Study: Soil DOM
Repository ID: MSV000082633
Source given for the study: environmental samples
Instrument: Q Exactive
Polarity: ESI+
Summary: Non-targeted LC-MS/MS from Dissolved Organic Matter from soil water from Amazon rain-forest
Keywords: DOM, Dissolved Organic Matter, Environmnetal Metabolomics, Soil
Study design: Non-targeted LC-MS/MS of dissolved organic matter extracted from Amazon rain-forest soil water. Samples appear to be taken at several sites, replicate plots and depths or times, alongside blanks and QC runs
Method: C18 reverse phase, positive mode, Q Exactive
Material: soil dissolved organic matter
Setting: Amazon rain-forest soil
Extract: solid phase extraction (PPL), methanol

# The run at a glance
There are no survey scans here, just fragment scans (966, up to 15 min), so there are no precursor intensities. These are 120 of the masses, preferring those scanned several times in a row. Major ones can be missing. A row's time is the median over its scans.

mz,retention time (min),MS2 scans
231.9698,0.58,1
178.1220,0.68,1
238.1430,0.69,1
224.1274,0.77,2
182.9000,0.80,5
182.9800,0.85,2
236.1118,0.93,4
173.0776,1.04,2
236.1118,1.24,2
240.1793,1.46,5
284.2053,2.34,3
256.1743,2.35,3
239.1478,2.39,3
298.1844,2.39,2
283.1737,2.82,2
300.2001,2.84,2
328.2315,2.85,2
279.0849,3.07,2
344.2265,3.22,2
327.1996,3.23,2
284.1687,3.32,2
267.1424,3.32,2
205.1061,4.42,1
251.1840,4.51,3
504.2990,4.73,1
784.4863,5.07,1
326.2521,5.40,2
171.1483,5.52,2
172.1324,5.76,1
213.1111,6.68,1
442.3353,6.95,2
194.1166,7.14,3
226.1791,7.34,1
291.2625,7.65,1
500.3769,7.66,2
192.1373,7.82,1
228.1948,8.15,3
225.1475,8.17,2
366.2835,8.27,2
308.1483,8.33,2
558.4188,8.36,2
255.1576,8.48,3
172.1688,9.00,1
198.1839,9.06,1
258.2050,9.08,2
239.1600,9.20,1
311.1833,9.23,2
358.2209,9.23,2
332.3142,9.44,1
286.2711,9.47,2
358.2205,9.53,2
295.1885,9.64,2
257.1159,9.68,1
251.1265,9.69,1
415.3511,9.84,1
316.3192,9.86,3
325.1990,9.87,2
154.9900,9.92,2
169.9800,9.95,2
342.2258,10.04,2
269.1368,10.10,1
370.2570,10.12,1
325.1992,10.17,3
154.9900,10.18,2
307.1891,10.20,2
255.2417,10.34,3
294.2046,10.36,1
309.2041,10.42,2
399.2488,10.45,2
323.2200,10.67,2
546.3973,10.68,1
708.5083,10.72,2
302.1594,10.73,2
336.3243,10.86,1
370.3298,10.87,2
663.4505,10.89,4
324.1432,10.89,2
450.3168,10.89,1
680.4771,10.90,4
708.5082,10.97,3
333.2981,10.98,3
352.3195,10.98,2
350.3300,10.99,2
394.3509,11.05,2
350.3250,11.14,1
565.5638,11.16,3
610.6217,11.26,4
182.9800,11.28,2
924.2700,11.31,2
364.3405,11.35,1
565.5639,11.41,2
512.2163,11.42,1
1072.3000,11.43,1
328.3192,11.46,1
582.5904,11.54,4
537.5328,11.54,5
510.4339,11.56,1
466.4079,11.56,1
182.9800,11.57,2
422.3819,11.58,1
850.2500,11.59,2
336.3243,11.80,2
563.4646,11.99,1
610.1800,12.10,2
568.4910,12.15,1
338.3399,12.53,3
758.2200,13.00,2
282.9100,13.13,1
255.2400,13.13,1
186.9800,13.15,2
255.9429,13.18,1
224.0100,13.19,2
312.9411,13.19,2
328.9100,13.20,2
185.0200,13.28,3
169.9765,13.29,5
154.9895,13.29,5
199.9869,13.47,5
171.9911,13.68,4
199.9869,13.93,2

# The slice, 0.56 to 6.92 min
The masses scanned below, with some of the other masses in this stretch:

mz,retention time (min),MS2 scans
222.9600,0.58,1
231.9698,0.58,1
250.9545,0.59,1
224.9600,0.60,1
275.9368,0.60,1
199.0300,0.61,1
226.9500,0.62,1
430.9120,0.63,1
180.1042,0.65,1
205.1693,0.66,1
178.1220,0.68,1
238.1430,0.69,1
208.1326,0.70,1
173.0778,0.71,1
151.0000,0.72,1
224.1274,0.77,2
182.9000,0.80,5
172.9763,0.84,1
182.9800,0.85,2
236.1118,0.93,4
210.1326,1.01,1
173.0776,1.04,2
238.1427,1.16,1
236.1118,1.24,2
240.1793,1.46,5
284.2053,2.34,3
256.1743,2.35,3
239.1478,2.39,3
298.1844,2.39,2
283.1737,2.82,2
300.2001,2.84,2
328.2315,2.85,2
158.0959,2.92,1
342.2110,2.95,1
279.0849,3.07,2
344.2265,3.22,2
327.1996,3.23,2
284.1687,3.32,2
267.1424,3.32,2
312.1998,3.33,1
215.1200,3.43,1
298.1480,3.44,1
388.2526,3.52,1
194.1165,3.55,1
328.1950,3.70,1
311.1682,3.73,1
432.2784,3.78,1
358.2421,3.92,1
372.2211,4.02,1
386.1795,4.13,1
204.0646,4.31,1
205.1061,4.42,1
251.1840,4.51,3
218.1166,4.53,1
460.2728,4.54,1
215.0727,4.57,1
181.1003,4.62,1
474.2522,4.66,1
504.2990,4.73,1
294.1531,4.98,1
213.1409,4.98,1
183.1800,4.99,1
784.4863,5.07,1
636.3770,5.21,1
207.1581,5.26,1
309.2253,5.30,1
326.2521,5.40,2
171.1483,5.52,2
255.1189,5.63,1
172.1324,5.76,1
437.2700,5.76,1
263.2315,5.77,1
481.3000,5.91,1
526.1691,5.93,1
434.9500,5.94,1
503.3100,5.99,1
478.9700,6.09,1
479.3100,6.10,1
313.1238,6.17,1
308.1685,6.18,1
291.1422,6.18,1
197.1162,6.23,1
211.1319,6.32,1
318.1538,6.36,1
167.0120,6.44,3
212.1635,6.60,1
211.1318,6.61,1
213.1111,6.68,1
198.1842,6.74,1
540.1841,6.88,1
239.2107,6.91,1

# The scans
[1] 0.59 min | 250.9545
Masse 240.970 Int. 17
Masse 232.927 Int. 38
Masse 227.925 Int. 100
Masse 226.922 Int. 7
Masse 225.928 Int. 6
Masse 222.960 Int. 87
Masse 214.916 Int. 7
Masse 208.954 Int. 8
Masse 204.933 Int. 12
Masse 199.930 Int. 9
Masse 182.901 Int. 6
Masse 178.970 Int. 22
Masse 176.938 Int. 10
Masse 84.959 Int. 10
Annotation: Reads as inorganic or metal-containing ion.

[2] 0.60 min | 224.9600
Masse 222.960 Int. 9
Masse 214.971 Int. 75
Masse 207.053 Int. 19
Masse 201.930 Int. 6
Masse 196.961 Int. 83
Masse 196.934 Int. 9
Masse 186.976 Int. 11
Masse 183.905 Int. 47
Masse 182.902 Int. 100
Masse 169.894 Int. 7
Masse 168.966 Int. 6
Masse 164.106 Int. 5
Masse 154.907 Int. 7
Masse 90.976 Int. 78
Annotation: Reads as inorganic or metal-containing ion.

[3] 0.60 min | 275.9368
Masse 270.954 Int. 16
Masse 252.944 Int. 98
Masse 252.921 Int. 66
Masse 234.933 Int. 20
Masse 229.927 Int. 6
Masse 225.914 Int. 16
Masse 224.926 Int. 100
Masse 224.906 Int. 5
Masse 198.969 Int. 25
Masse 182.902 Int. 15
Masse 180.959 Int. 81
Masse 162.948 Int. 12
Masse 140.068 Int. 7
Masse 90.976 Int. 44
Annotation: Assigned product ions: 198.969 C9H5Cl2O+, 180.959 C9H3Cl2+. Ion formula probably C10H5Cl3NO2+. Some main peaks are unassigned, so the spectrum may be mixed.

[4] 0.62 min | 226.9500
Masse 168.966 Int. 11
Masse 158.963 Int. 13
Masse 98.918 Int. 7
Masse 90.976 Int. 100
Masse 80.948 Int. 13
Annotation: Reads as salt cluster ion.

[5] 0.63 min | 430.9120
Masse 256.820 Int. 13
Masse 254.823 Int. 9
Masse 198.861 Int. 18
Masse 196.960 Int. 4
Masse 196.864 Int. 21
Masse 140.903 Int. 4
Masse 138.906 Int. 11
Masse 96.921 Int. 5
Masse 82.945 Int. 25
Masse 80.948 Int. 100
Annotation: Reads as salt cluster ion.

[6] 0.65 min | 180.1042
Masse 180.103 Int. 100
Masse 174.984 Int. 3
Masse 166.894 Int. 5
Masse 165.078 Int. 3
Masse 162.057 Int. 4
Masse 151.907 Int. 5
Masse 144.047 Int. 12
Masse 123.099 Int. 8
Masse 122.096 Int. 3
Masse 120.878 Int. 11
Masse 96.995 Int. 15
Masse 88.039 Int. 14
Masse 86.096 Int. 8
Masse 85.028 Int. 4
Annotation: Fragments with one fitting formula: 86.096 C5H12N+.

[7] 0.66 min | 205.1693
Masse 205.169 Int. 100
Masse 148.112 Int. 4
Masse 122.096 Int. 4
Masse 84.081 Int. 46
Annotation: Fragment formulas: 122.096 C8H12N+, 84.081 C5H10N+. Ion formula probably C13H21N2+.

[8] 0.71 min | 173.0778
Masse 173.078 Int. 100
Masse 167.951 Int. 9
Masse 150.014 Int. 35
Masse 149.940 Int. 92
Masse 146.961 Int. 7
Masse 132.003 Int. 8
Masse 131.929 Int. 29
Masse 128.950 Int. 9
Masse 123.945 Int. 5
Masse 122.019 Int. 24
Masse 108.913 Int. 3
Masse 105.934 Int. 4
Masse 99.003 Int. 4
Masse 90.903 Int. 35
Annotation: Reads as inorganic or metal-containing ion. This scan alone may not settle the call.

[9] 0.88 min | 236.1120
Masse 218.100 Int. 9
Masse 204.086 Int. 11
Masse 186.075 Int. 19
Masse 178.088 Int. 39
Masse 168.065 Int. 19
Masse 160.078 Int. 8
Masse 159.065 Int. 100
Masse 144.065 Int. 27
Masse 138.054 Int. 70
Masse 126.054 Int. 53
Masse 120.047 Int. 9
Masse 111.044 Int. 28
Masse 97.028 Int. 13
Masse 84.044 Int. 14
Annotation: Mass differences fit CH4O to 204.086. Fragments: 159.065 C7H11O4+, 138.054 C7H8NO2+. Likely formula C9H17NO6 ([M+H]+, ion C9H18NO6+).

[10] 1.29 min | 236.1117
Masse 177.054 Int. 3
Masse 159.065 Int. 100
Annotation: [M+NH4]+ of C9H14O6; best candidate, uncertain: triacetin, CC(=O)OCC(COC(C)=O)OC(C)=O.
Candidates for C9H14O6 [M+NH4]+, with the chance of each:
triacetin, CC(=O)OCC(COC(C)=O)OC(C)=O (0.59)
something else (0.41)

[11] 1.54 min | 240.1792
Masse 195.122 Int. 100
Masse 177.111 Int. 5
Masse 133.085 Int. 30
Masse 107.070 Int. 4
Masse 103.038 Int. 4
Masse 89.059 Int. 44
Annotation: Mass differences fit C2H7N to 195.122. Peaks explained: 195.122 C8H19O5+, 177.111 C8H17O4+, 107.070 C4H11O3+, 103.038 C4H7O3+, 89.059 C4H9O2+. [M+NH4]+ of C10H22O5, probably 3,6,9,12-Tetraoxatetradecan-1-ol, CCOCCOCCOCCOCCO. Likely class: Organooxygen compounds.
Candidates for C10H22O5 [M+NH4]+, with the chance of each:
3,6,9,12-Tetraoxatetradecan-1-ol, CCOCCOCCOCCOCCO (0.73)
something else (0.27)

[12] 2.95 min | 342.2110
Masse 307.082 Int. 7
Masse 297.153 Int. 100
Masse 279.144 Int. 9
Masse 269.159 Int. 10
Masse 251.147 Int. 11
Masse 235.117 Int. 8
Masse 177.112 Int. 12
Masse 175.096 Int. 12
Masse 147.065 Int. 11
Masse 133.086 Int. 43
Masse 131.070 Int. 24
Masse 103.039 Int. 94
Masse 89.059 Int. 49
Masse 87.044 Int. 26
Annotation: Mass differences fit C2H7N to 297.153, C3H9NO2 to 251.147. Assigned product ions: 297.153 C12H25O8+, 133.086 C6H13O3+, 103.039 C4H7O3+, 89.059 C4H9O2+. Tentatively CCOC(=O)COCCOCCOCCOCCOCCO or a related isomer (C14H28O8, [M+NH4]+).
Candidates for C14H28O8 [M+NH4]+, with the chance of each:
CCOC(=O)COCCOCCOCCOCCOCCO (0.42)
something else (0.58)

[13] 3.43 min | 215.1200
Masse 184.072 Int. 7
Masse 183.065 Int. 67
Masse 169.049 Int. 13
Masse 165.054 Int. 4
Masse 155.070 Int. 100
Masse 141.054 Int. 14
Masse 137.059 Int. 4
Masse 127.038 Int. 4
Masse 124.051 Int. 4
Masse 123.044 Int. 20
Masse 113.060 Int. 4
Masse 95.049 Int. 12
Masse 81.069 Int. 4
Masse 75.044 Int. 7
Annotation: Fragments with one fitting formula: 95.049 C6H7O+.

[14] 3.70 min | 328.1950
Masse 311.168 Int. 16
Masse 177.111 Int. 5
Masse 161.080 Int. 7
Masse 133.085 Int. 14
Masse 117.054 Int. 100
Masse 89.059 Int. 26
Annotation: Mass differences fit NH3 to 311.168. [M+NH4]+ of C13H26O8, probably COC(=O)COCCOCCOCCOCCOCCO. Likely class: Carboxylic acids and derivatives.
Candidates for C13H26O8 [M+NH4]+, with the chance of each:
COC(=O)COCCOCCOCCOCCOCCO (0.73)
something else (0.27)

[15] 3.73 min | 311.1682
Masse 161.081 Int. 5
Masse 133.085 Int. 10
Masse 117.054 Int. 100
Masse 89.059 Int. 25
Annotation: Elutes with scan 14, and together they fit one molecule, C13H26O8, as [M+NH4]+ there and [M+H]+ here. Assigned product ions: 161.081 C7H13O4+, 133.085 C6H13O3+, 117.054 C5H9O3+, 89.059 C4H9O2+. [M+H]+ of C13H26O8; best candidate, uncertain: COC(=O)COCCOCCOCCOCCOCCO. Likely class: Carboxylic acids and derivatives.
Candidates for C13H26O8 [M+H]+, with the chance of each:
COC(=O)COCCOCCOCCOCCOCCO (0.63)
something else (0.37)

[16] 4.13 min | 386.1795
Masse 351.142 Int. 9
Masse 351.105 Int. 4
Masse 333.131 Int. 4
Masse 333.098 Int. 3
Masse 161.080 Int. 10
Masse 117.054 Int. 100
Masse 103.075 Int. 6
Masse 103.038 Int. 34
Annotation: Likely formula C18H24O8 ([M+NH4]+, ion C18H28NO8+). This scan alone may not settle the call.

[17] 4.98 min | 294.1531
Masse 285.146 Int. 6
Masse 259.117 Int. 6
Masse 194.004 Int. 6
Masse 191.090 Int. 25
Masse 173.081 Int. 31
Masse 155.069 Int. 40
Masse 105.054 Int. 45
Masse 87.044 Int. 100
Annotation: Assigned ions: 155.069 C8H11O3+, 105.054 C4H9O3+, 87.044 C4H7O2+. [M+NH4]+ of C12H20O7; best candidate, uncertain: 3R-[3R-(3R-Hydroxybutyryloxy)-butyryloxy)buteric acid, CC(O)CC(=O)OC(C)CC(=O)OC(C)CC(=O)O. Likely class: Carboxylic acids and derivatives.
Candidates for C12H20O7 [M+NH4]+, with the chance of each:
3R-[3R-(3R-Hydroxybutyryloxy)-butyryloxy)buteric acid, CC(O)CC(=O)OC(C)CC(=O)OC(C)CC(=O)O (0.70)
something else (0.30)

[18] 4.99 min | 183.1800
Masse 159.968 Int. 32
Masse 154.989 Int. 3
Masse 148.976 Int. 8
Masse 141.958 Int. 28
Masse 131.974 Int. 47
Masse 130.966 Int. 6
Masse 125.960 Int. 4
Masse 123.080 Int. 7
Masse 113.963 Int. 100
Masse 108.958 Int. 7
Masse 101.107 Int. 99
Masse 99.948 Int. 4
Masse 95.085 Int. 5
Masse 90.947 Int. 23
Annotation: No confident match or formula.

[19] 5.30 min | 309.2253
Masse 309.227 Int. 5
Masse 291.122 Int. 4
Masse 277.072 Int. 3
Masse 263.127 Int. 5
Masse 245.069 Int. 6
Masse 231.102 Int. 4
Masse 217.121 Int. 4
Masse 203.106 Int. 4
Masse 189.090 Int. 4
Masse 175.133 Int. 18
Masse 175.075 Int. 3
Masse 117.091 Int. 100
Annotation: Likely formula C15H32O6 ([M+H]+, ion C15H33O6+). This scan alone may not settle the call.

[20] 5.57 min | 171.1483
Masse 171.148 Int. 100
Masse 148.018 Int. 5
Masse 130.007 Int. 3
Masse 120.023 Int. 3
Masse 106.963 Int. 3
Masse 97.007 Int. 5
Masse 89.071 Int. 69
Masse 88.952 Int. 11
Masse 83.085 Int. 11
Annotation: Likely formula C9H18N2O ([M+H]+, ion C9H19N2O+). This scan alone may not settle the call.

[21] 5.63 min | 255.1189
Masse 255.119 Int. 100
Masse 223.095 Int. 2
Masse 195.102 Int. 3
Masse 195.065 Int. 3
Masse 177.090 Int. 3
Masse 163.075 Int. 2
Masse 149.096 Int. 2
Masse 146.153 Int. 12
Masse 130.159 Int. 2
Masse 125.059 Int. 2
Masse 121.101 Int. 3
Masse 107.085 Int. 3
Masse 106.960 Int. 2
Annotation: The ion is C11H20NaO5+. This ion alone may not settle the call.

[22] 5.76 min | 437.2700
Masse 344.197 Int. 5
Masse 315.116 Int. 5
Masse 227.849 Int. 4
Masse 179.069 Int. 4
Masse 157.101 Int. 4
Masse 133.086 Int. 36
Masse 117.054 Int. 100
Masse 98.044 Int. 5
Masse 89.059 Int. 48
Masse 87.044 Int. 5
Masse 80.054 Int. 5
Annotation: Fragments with one fitting formula: 133.086 C6H13O3+, 117.054 C5H9O3+, 89.059 C4H9O2+, 87.044 C4H7O2+.

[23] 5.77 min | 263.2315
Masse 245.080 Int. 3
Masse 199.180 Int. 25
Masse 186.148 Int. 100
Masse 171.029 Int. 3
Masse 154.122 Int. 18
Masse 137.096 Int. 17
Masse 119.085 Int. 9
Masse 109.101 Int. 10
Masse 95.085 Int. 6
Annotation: Ranked ion formulas (unconfirmed): C13H31N2O3+ 0.49.

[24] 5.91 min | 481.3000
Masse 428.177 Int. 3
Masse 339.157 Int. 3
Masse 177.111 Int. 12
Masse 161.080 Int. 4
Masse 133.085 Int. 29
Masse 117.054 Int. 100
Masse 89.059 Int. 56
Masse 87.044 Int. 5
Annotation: Fragments with one fitting formula: 133.085 C6H13O3+, 117.054 C5H9O3+, 89.059 C4H9O2+. Ranked ion formulas (unconfirmed): C24H41N4O6+ 0.43.

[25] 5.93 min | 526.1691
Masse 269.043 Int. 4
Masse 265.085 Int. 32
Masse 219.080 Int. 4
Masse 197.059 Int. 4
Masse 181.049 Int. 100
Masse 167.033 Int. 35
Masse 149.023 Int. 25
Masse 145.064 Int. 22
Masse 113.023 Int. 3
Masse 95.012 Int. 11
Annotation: Ranked ion formulas (unconfirmed): C27H28NO10+ 0.53. If C27H28NO10+: assigned product ions: 265.085 C17H13O3+, 181.049 C9H9O4+, 167.033 C8H7O4+, 149.023 C8H5O3+.

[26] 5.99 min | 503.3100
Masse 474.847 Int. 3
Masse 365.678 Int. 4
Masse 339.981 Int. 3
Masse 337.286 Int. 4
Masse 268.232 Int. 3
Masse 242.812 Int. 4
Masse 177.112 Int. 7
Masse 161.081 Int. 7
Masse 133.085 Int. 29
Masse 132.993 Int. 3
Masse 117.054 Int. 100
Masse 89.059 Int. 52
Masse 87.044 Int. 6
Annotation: Fragments with one fitting formula: 161.081 C7H13O4+, 133.085 C6H13O3+, 117.054 C5H9O3+, 89.059 C4H9O2+, 87.044 C4H7O2+. Ranked ion formulas (unconfirmed): C26H48O7P+ 0.40; C28H43N2O6+ 0.14.

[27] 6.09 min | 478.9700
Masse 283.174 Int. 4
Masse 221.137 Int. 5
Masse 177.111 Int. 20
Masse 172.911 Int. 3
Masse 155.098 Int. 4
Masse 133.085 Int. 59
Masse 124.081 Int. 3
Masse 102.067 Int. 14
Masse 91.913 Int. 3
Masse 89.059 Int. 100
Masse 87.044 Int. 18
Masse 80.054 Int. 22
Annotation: Fragments with one fitting formula: 133.085 C6H13O3+, 89.059 C4H9O2+, 87.044 C4H7O2+.

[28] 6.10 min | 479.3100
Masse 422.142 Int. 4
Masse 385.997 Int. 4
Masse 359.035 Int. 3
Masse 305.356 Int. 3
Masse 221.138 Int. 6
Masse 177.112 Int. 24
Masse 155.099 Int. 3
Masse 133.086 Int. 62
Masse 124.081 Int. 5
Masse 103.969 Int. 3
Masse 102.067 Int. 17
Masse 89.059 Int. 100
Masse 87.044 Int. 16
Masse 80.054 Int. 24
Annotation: Fragments with one fitting formula: 133.086 C6H13O3+, 89.059 C4H9O2+, 87.044 C4H7O2+. Ranked ion formulas (unconfirmed): C24H48O7P+ 0.23; C26H43N2O6+ 0.14.

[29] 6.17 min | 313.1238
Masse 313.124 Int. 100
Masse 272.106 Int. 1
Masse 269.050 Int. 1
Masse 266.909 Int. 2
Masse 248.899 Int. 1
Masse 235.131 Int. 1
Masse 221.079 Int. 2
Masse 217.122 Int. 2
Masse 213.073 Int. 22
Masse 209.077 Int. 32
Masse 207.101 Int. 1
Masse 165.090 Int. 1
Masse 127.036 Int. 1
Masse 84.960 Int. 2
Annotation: Assigned ions: 213.073 C8H14NaO5+, 209.077 C9H14NaO4+. [M+Na]+ of C13H22O7; best candidate, uncertain: COC(=O)CC(C)OC(=O)CC(C)OC(=O)CC(C)O.
Candidates for C13H22O7 [M+Na]+, with the chance of each:
COC(=O)CC(C)OC(=O)CC(C)OC(=O)CC(C)O (0.60)
something else (0.40)

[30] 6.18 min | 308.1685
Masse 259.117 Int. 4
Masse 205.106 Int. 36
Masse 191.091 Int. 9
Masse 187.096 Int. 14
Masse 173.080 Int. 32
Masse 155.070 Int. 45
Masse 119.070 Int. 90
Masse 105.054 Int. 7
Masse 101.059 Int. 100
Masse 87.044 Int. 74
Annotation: Appears at about the same time as scan 29, and the two masses fit one molecule, C13H22O7, as [M+Na]+ there and [M+NH4]+ here. Assigned ions: 119.070 C5H11O3+, 101.059 C5H9O2+. [M+NH4]+ of C13H22O7; best candidate, uncertain: COC(=O)CC(C)OC(=O)CC(C)OC(=O)CC(C)O. Likely class: Carboxylic acids and derivatives.
Candidates for C13H22O7 [M+NH4]+, with the chance of each:
COC(=O)CC(C)OC(=O)CC(C)OC(=O)CC(C)O (0.51)
something else (0.49)

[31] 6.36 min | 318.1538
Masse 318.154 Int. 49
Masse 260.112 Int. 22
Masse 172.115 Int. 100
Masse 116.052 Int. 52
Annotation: Ranked ion formulas (unconfirmed): C15H28NO2S2+ 0.30.

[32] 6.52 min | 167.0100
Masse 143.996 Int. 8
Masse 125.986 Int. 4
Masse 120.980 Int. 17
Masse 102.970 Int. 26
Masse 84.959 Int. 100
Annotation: Reads as calcium adduct ion (CaC3H8N2O2Na+).

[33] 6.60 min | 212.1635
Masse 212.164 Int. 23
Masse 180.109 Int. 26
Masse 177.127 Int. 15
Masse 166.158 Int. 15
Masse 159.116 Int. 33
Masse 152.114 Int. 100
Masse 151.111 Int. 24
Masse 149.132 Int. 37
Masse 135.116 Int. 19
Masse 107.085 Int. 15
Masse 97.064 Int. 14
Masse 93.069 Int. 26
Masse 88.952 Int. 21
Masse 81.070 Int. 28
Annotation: Mass differences fit H2O + NH3 to 177.127, CH2O2 to 166.158. Fragment formulas: 159.116 C12H15+, 149.132 C11H17+, 93.069 C7H9+, 81.070 C6H9+. The ion is C12H22NO2+.

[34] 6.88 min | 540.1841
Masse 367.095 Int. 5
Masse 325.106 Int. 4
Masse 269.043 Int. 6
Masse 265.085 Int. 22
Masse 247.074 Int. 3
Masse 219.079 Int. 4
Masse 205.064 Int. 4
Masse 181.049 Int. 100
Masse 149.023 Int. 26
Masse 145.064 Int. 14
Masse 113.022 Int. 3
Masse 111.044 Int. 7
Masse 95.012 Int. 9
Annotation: Fragments with one fitting formula: 111.044 C6H7O2+, 95.012 C5H3O2+.

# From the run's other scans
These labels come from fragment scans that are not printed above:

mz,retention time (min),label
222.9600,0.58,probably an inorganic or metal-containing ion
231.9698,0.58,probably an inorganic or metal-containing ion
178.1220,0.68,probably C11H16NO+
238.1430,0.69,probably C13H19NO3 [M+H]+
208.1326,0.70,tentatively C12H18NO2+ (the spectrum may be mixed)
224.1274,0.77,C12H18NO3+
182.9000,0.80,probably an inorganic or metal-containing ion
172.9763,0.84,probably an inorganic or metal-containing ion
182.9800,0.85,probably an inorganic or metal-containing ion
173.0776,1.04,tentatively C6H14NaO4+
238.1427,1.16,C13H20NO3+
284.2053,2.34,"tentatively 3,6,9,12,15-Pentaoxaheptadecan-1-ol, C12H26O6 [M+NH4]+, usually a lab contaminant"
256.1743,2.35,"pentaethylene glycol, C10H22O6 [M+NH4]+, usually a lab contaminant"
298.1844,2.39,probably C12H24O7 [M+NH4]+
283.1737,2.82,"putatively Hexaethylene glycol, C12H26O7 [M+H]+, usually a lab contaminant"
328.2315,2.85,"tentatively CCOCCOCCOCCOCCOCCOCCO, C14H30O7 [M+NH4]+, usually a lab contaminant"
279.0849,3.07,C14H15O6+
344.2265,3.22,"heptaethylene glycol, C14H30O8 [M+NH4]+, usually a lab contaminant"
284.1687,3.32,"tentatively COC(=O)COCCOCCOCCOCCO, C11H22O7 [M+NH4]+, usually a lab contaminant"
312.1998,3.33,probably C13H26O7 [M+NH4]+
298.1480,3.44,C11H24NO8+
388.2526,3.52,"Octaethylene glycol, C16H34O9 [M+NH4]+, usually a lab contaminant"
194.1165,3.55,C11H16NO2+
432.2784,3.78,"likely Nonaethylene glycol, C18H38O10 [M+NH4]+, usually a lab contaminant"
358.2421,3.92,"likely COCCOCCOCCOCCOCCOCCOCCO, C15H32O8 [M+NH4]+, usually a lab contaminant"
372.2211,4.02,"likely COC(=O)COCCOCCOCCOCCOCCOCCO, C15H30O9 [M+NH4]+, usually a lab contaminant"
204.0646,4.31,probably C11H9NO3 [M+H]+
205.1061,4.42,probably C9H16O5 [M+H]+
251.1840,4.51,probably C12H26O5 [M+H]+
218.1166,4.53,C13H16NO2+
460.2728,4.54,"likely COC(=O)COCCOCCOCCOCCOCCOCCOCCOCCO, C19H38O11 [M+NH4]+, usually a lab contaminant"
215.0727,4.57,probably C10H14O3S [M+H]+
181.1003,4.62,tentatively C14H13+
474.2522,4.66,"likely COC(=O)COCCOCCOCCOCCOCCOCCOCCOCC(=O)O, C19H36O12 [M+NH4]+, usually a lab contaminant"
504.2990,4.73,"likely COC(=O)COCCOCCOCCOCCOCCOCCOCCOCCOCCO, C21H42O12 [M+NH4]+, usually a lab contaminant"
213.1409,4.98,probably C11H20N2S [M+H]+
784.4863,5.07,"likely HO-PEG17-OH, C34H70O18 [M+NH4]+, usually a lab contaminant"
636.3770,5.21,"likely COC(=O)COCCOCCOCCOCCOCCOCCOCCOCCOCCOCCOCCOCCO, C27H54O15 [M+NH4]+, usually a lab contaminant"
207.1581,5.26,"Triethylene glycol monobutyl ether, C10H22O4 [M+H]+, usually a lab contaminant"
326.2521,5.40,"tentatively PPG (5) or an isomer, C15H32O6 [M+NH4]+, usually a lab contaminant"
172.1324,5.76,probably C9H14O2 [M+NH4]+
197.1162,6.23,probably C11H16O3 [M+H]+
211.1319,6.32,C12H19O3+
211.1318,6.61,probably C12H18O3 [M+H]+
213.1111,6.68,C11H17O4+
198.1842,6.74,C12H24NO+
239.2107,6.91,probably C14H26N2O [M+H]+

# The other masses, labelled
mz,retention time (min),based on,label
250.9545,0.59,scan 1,probably an inorganic or metal-containing ion
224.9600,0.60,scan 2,probably an inorganic or metal-containing ion
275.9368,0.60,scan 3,tentatively C10H5Cl3NO2+ (the spectrum may be mixed)
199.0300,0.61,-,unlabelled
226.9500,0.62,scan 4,probably a salt cluster ion
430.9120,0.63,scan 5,probably a salt cluster ion
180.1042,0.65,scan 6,unlabelled
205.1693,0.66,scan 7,tentatively C13H21N2+
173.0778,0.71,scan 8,probably an inorganic or metal-containing ion
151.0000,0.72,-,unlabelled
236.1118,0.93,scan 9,probably C9H17NO6 [M+H]+
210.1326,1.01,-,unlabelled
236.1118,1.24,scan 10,"tentatively triacetin, C9H14O6 [M+NH4]+"
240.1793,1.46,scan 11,"likely 3,6,9,12-Tetraoxatetradecan-1-ol, C10H22O5 [M+NH4]+, usually a lab contaminant"
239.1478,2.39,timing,"probably [M+H]+ of the molecule that gives 256.1743 (pentaethylene glycol), usually a lab contaminant"
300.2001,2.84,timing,"probably [M+NH4]+ of the molecule that gives 283.1737 (putatively Hexaethylene glycol), usually a lab contaminant"
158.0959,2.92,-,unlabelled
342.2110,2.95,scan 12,"tentatively CCOC(=O)COCCOCCOCCOCCOCCO or an isomer, C14H28O8 [M+NH4]+, usually a lab contaminant"
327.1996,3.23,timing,"probably [M+H]+ of the molecule that gives 344.2265 (heptaethylene glycol), usually a lab contaminant"
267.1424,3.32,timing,"probably [M+H]+ of the molecule that gives 284.1687 (tentatively COC(=O)COCCOCCOCCOCCO), usually a lab contaminant"
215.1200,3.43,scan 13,unlabelled
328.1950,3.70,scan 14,"likely COC(=O)COCCOCCOCCOCCOCCO, C13H26O8 [M+NH4]+, usually a lab contaminant"
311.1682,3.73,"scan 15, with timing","probably [M+H]+ of the molecule that gives 328.1950 (likely COC(=O)COCCOCCOCCOCCOCCO), usually a lab contaminant"
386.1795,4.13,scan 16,probably C18H24O8 [M+NH4]+
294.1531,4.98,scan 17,"tentatively 3R-[3R-(3R-Hydroxybutyryloxy)-butyryloxy)buteric acid, C12H20O7 [M+NH4]+"
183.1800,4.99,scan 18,unlabelled
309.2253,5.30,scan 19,probably C15H32O6 [M+H]+
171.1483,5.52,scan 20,probably C9H18N2O [M+H]+
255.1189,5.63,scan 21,probably C11H20NaO5+
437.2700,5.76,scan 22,unlabelled
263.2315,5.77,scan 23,unlabelled
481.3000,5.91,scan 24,unlabelled
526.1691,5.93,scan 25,unlabelled
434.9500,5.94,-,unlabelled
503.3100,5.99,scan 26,unlabelled
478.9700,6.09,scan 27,unlabelled
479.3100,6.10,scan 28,unlabelled
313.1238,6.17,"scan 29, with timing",probably [M+Na]+ of the molecule that gives 308.1685 (tentatively COC(=O)CC(C)OC(=O)CC(C)OC(=O)CC(C)O)
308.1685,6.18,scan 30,"tentatively COC(=O)CC(C)OC(=O)CC(C)OC(=O)CC(C)O, C13H22O7 [M+NH4]+"
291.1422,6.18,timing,probably [M+H]+ of the molecule that gives 308.1685 (tentatively COC(=O)CC(C)OC(=O)CC(C)OC(=O)CC(C)O)
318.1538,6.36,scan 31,unlabelled
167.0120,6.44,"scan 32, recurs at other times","probably a calcium adduct ion (perhaps background, or a peak's tail)"
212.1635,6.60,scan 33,C12H22NO2+
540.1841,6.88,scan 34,unlabelled

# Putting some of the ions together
- At 2.35 min, 2 masses probably come from one molecule, pentaethylene glycol (C10H22O6), usually a lab contaminant: 256.1743 [M+NH4]+ and 239.1478 [M+H]+.
- At 2.82 min, 2 masses probably come from one molecule, putatively Hexaethylene glycol (C12H26O7), usually a lab contaminant: 283.1737 [M+H]+ and 300.2001 [M+NH4]+.
- At 3.22 min, 2 masses probably come from one molecule, heptaethylene glycol (C14H30O8), usually a lab contaminant: 344.2265 [M+NH4]+ and 327.1996 [M+H]+.
- At 3.32 min, 2 masses probably come from one molecule, tentatively COC(=O)COCCOCCOCCOCCO (C11H22O7), usually a lab contaminant: 284.1687 [M+NH4]+ and 267.1424 [M+H]+.
- At 3.70 min, 2 masses probably come from one molecule, likely COC(=O)COCCOCCOCCOCCOCCO (C13H26O8), usually a lab contaminant: 328.1950 [M+NH4]+ and 311.1682 [M+H]+.
- At 6.18 min, 3 masses probably come from one molecule, tentatively COC(=O)CC(C)OC(=O)CC(C)OC(=O)CC(C)O (C13H22O7): 308.1685 [M+NH4]+, 291.1422 [M+H]+ and 313.1238 [M+Na]+.